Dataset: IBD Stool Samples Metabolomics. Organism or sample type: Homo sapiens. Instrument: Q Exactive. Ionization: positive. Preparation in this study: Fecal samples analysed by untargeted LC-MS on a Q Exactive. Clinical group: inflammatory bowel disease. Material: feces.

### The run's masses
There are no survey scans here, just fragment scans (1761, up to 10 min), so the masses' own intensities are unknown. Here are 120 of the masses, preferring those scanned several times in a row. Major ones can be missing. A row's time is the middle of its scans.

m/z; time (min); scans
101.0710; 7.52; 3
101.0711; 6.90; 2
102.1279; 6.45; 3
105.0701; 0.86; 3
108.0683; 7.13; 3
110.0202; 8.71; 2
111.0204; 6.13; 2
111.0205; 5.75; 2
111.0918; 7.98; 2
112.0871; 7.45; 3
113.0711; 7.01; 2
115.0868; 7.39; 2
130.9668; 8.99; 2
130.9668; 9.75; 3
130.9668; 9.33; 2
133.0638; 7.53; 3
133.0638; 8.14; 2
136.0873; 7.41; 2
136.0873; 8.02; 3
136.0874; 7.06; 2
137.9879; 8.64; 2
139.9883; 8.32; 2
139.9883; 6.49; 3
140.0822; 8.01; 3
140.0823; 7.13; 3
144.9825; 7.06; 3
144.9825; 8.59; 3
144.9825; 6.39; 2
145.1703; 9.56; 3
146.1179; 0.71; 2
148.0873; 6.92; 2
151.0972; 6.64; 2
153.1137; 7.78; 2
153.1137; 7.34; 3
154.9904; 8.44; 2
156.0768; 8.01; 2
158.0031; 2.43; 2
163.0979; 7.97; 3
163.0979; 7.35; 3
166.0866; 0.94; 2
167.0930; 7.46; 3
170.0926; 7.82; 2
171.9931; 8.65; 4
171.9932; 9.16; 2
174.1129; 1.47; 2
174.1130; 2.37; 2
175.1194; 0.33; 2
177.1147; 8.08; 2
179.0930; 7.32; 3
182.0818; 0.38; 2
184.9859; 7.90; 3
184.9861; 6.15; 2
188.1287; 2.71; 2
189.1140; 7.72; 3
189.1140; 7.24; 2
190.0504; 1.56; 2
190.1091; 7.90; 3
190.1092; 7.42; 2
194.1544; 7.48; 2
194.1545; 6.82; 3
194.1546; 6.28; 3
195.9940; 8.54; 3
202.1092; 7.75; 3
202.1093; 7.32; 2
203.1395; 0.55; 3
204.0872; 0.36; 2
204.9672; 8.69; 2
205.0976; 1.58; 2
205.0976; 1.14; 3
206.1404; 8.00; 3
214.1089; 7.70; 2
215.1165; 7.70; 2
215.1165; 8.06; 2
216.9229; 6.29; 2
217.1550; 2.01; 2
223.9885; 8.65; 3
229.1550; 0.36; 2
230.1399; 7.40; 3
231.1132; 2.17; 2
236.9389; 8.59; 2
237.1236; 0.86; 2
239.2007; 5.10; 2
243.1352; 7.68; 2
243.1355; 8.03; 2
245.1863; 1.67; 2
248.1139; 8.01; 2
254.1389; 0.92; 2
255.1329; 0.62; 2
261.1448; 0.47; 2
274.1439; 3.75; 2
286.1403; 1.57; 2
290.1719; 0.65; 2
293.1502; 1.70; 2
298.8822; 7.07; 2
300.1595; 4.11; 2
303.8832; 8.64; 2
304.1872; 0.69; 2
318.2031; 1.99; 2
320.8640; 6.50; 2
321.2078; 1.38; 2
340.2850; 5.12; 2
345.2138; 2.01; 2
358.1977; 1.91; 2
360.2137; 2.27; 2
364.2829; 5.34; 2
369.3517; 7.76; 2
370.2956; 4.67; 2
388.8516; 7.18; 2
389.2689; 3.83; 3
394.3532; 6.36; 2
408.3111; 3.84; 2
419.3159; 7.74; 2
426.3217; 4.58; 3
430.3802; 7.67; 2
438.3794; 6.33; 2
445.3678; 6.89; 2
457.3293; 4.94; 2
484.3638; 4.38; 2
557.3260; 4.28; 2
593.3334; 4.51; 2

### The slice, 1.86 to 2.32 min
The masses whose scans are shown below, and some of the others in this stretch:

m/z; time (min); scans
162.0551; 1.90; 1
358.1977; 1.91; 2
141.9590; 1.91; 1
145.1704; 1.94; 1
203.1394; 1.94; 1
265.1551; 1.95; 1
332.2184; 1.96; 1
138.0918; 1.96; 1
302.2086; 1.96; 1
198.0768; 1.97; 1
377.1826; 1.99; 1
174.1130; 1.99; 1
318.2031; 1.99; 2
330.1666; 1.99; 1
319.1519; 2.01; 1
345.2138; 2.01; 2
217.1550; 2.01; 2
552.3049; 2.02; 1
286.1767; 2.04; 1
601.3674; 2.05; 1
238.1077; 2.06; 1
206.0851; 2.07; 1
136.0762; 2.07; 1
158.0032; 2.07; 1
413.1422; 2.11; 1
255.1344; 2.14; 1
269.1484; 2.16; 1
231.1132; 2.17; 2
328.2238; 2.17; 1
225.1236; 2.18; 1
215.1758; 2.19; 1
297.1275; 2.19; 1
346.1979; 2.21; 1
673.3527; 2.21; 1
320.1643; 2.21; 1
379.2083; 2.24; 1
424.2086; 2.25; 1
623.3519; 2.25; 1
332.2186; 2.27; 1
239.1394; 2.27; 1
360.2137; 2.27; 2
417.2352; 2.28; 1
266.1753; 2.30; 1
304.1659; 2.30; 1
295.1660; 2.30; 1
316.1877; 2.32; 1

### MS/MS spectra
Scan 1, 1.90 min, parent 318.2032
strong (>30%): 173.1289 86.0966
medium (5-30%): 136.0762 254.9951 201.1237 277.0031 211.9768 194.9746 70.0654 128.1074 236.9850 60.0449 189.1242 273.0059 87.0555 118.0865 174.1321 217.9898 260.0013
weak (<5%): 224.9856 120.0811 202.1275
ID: Peaks explained: 173.1289 C8H17N2O2+, 86.0966 C5H12N+. Ion C14H28N3O5+, likely [M+H]+ of C14H27N3O5; structure open. Confidence 0.93. Likely class: Carboxylic acids and derivatives.
Possible structures for C14H27N3O5 [M+H]+ (probability): Ser-Ile-Val, CCC(C)C(NC(=O)C(N)CO)C(=O)NC(C(=O)O)C(C)C (35%); Ser-Leu-Val, CC(C)CC(NC(=O)C(N)CO)C(=O)NC(C(=O)O)C(C)C (11%); other (54%)

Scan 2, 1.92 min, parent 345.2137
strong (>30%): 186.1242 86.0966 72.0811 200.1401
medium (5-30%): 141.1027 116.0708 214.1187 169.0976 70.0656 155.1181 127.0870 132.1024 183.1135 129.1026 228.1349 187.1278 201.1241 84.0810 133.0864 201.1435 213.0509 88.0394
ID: Assigned ions: 186.1242 C8H16N3O2+, 86.0966 C5H12N+, 72.0811 C4H10N+. Ion C15H29N4O5+, likely [M+H]+ of C15H28N4O5; structure open. Confidence 0.98.

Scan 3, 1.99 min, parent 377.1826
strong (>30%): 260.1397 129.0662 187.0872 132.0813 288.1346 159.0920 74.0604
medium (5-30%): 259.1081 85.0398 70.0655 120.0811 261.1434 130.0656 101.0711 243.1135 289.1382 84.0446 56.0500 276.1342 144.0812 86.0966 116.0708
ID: Assigned ions: 288.1346 C15H18N3O3+, 260.1397 C14H18N3O2+, 187.0872 C11H11N2O+, 159.0920 C10H11N2+, 132.0813 C9H10N+, 129.0662 C5H9N2O2+. Tentatively CC(NC(=O)C(Cc1c[nH]c2ccccc12)NC(=O)C(N)C(C)O)C(=O)O or a related isomer (C18H24N4O5, [M+H]+). Confidence 0.56.

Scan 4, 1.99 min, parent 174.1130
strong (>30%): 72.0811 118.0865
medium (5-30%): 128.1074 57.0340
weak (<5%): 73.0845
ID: Assigned product ions: 118.0865 C5H12NO2+, 72.0811 C4H10N+. Ion C8H16NO3+, likely [M+H]+ of C8H15NO3; structure open. Confidence 0.99.
Possible structures for C8H15NO3 [M+H]+ (probability): 3-methyl-2-(propanoylamino)butanoic acid, CCC(=O)NC(C(=O)O)C(C)C (31%); 2-(propanoylamino)pentanoic acid, CCCC(NC(=O)CC)C(=O)O (8%); other (61%)

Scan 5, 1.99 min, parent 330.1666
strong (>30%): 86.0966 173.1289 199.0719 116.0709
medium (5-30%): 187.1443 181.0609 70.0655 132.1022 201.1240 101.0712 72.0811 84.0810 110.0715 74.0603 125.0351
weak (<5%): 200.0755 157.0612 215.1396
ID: Ion C14H24N3O6+, likely [M+H]+ of C14H23N3O6; structure open. Confidence 0.77.

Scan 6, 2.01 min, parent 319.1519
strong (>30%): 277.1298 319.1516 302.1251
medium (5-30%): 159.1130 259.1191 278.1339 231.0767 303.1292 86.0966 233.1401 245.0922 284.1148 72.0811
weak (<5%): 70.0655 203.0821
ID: Assigned ions: 302.1251 C14H16N5O3+, 277.1298 C13H17N4O3+, 159.1130 C7H15N2O2+. Ion formula probably C14H19N6O3+. Confidence 0.77.

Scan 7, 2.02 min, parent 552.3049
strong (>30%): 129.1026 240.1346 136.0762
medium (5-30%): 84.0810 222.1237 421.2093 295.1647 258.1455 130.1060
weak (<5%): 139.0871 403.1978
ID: Assigned product ions: 240.1346 C11H18N3O3+, 136.0762 C8H10NO+, 129.1026 C6H13N2O+. Ion C26H42N5O8+, likely [M+H]+ of C26H41N5O8; structure open. Confidence 0.96. Likely class: Polypeptides.
Possible structures for C26H41N5O8 [M+H]+ (probability): CCC(C)C(NC(=O)C(Cc1ccc(O)cc1)NC(=O)C(CCCCN)NC(=O)C(N)CCC(=O)O)C(=O)O (in silico) (6%); CC(C)CC(NC(=O)C(Cc1ccc(O)cc1)NC(=O)C(CCCCN)NC(=O)C(N)CCC(=O)O)C(=O)O (in silico) (5%); other (89%)

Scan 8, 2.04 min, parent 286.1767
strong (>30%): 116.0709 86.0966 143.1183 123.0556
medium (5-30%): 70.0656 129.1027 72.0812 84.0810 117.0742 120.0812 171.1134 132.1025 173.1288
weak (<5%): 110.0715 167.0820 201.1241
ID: Fragment formulas: 116.0709 C5H10NO2+, 86.0966 C5H12N+. Ion C13H24N3O4+, likely [M+H]+ of C13H23N3O4; structure open. Confidence 0.96. Likely class: Carboxylic acids and derivatives.
Possible structures for C13H23N3O4 [M+H]+ (probability): Gly-Ile-Pro, CCC(C)C(NC(=O)CN)C(=O)N1CCCC1C(=O)O (50%); Gly-Leu-Pro, CC(C)CC(NC(=O)CN)C(=O)N1CCCC1C(=O)O (7%); other (43%)

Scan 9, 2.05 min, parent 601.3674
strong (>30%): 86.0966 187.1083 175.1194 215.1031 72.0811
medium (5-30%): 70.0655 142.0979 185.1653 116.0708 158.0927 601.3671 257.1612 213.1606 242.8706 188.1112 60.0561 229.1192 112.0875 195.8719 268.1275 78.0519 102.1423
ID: Assigned product ions: 187.1083 C8H15N2O3+, 86.0966 C5H12N+. Composition C26H49N8O8+; not identified further. Confidence 0.99.

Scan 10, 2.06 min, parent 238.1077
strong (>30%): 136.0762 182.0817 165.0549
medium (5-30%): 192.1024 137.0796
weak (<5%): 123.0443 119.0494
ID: Assigned ions: 192.1024 C11H14NO2+, 182.0817 C9H12NO3+, 165.0549 C9H9O3+, 136.0762 C8H10NO+. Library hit: c1(O)ccc(CC(NC(=O)CC)C(=O)O)cc1; C12H15NO4; [M+H]+.

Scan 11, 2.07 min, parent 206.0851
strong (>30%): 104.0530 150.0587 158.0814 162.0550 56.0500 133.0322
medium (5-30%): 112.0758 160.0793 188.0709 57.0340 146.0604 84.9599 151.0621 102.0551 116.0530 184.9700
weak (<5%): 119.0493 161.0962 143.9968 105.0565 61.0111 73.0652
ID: The precursor loses CH4S (methanethiol) to 158.0814. Level 3: C8H15NO3S | [M+H]+ | CCC(=O)NC(CCSC)C(=O)O or isomer

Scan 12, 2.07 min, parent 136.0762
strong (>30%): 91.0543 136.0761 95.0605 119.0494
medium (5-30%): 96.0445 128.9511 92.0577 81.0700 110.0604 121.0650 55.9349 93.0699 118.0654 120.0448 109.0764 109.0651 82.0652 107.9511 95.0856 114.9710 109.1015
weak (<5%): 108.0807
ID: Assigned ions: 119.0494 C8H7O+, 96.0445 C5H6NO+, 91.0543 C7H7+. Composition C8H10NO+; not identified further. May be an in-source fragment. Confidence 1.00.

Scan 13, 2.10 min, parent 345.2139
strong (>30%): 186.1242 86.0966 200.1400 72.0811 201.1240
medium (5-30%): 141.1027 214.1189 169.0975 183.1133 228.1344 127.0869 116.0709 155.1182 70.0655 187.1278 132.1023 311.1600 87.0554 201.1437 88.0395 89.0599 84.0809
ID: Assigned ions: 186.1242 C8H16N3O2+, 86.0966 C5H12N+. Ion C15H29N4O5+, likely [M+H]+ of C15H28N4O5; structure open. Confidence 1.00.

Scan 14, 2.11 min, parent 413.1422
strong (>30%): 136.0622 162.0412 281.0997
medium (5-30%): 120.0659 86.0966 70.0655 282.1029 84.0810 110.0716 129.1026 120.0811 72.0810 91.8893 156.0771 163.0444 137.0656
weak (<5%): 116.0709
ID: Marker ions: 136.0622 protonated adenine. Formula C15H20N6O8, ion [M+H]+. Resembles N6-Threonylcarbamoyladenosine (CC(O)C(NC(=O)Nc1ncnc2c1ncn2C1OC(CO)C(O)C1O)C(=O)O) but not peak for peak; possibly an isomer. Belongs to Purine nucleosides.

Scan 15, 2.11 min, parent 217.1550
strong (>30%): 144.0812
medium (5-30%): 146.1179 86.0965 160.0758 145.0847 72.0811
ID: Assigned product ions: 146.1179 C7H16NO2+, 86.0965 C5H12N+, 72.0811 C4H10N+. Ion C10H21N2O3+, likely [M+H]+ of C10H20N2O3; structure open. Some main peaks are unassigned, so the spectrum may be mixed.

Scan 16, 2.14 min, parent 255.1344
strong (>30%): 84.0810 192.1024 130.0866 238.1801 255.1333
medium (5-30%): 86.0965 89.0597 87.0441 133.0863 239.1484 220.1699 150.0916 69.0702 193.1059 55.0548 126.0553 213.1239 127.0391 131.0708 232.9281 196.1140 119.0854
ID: Fragments: 192.1024 C11H14NO2+, 84.0810 C5H10N+. Ion C12H19N2O4+, likely [M+H]+ of C12H18N2O4; structure open. Confidence 0.92.
Possible structures for C12H18N2O4 [M+H]+ (probability): Pyridosine, Cc1cc(=O)c(O)cn1CCCCC(N)C(=O)O (26%); 6-(2-acetyl-3-hydroxypyrrol-1-yl)-2-aminohexanoic acid, CC(=O)c1c(O)ccn1CCCCC(N)C(=O)O (3%); other (71%)

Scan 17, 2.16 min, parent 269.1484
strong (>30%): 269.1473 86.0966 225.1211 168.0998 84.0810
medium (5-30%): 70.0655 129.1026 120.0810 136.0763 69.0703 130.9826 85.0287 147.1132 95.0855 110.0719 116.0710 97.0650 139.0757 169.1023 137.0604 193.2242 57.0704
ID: Peaks explained: 225.1211 C9H18N2NaO3+, 168.0998 C7H15NNaO2+, 129.1026 C6H13N2O+, 86.0966 C5H12N+, 84.0810 C5H10N+, 70.0655 C4H8N+. Ion C11H22N2NaO4+, likely [M+Na]+ of C11H22N2O4; structure open. Confidence 0.89.

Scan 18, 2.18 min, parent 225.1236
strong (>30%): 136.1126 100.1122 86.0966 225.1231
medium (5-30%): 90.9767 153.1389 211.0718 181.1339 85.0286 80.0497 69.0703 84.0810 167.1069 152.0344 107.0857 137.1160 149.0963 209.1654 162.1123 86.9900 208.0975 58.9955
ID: Fragments: 136.1126 C9H14N+, 100.1122 C6H14N+. Ion C11H17N2O3+, likely [M+H]+ of C11H16N2O3; structure open. Confidence 0.86.
Possible structures for C11H16N2O3 [M+H]+ (probability): NCCCCCn1c(C=O)ccc1C(=O)O (in silico) (12%); other (88%)

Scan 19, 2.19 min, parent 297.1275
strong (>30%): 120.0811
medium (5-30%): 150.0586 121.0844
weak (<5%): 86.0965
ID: Assigned product ions: 150.0586 C5H12NO2S+, 120.0811 C8H10N+, 86.0965 C5H12N+. Putatively H-Phe-Met-OH (C14H20N2O3S, [M+H]+): CSCCC(NC(=O)C(N)Cc1ccccc1)C(=O)O

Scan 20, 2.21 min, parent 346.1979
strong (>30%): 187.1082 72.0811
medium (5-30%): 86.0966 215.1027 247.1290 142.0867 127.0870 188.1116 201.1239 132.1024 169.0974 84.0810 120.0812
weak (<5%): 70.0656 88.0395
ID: Assigned product ions: 187.1082 C8H15N2O3+, 86.0966 C5H12N+, 72.0811 C4H10N+. Ion C15H28N3O6+, likely [M+H]+ of C15H27N3O6; structure open. Confidence 0.97. Likely class: Polypeptides.
Possible structures for C15H27N3O6 [M+H]+ (probability): Val-Asp-Ile, CCC(C)C(NC(=O)C(CC(=O)O)NC(=O)C(N)C(C)C)C(=O)O (9%); Val-Asp-Leu, CC(C)CC(NC(=O)C(CC(=O)O)NC(=O)C(N)C(C)C)C(=O)O (7%); other (84%)

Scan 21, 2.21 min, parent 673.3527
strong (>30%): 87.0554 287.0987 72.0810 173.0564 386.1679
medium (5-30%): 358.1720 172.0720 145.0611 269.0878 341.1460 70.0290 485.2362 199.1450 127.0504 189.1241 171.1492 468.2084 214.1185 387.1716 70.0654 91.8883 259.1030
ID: Assigned ions: 173.0564 C6H9N2O4+, 87.0554 C3H7N2O+, 72.0810 C4H10N+. Ion C28H49N8O11+, likely [M+H]+ of C28H48N8O11; structure open. Confidence 0.91. Likely class: Carboxylic acids and derivatives.

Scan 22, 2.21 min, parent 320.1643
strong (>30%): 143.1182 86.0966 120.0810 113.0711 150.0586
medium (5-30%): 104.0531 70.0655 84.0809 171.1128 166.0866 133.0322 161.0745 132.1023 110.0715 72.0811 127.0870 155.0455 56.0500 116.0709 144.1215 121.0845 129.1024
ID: Fragments: 150.0586 C5H12NO2S+, 143.1182 C7H15N2O+, 120.0810 C8H10N+, 113.0711 C5H9N2O+, 104.0531 C4H10NS+, 86.0966 C5H12N+. Ion C13H26N3O4S+, likely [M+H]+ of C13H25N3O4S; structure open. Confidence 0.95.

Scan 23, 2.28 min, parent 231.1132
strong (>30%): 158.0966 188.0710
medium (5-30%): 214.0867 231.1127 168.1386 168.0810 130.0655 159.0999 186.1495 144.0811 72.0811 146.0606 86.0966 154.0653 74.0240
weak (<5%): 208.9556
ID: Tentative: Tetrahydroharman-3-carboxylic acid (C13H14N2O2, [M+H]+), CC1NC(C(=O)O)Cc2c1[nH]c1ccccc21, or a close isomer. Class: Alkaloids and derivatives > Harmala alkaloids.

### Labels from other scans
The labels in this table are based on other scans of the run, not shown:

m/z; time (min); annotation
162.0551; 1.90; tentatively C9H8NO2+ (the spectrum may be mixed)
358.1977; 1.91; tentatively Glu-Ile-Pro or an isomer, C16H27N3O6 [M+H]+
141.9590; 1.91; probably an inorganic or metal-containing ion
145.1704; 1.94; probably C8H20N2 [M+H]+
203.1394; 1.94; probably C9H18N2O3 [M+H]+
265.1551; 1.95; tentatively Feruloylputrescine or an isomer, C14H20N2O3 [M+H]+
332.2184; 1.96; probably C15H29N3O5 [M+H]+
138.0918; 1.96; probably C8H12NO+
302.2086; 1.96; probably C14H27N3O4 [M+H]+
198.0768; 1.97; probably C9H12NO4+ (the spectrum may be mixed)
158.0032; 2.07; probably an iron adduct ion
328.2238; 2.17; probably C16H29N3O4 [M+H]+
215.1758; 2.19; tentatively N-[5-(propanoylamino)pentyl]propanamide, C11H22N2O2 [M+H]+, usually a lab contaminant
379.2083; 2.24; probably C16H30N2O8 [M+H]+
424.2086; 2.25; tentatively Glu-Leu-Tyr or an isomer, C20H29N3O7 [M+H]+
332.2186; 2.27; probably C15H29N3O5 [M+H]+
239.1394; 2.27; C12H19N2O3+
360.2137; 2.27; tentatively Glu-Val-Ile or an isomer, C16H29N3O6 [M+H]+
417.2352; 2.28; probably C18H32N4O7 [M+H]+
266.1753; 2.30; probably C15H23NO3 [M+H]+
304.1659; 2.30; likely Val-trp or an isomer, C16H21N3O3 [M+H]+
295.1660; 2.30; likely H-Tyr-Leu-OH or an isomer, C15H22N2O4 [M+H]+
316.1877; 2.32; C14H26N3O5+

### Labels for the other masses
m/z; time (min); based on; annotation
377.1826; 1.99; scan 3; tentatively CC(NC(=O)C(Cc1c[nH]c2ccccc12)NC(=O)C(N)C(C)O)C(=O)O or an isomer, C18H24N4O5 [M+H]+
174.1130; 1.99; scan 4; probably C8H15NO3 [M+H]+
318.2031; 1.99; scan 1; probably C14H27N3O5 [M+H]+
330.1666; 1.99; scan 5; probably C14H23N3O6 [M+H]+
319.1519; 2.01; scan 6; tentatively C14H19N6O3+
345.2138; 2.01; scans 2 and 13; probably C15H28N4O5 [M+H]+
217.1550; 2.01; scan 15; probably C10H20N2O3 [M+H]+ (the spectrum may be mixed)
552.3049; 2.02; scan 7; probably C26H41N5O8 [M+H]+
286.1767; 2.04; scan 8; probably C13H23N3O4 [M+H]+
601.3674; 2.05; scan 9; C26H49N8O8+
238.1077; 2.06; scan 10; putatively CCC(=O)NC(Cc1ccc(O)cc1)C(=O)O, C12H15NO4 [M+H]+
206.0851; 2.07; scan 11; tentatively CCC(=O)NC(CCSC)C(=O)O or an isomer, C8H15NO3S [M+H]+
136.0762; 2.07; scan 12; C8H10NO+
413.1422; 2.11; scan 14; tentatively N6-Threonylcarbamoyladenosine or an isomer, C15H20N6O8 [M+H]+
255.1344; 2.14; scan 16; probably C12H18N2O4 [M+H]+
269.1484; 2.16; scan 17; probably C11H22N2O4 [M+Na]+
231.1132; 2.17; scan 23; tentatively Tetrahydroharman-3-carboxylic acid or an isomer, C13H14N2O2 [M+H]+
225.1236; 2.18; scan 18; probably C11H16N2O3 [M+H]+
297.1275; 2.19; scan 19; putatively H-Phe-Met-OH, C14H20N2O3S [M+H]+
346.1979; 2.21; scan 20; probably C15H27N3O6 [M+H]+
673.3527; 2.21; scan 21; probably C28H48N8O11 [M+H]+
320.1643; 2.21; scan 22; probably C13H25N3O4S [M+H]+
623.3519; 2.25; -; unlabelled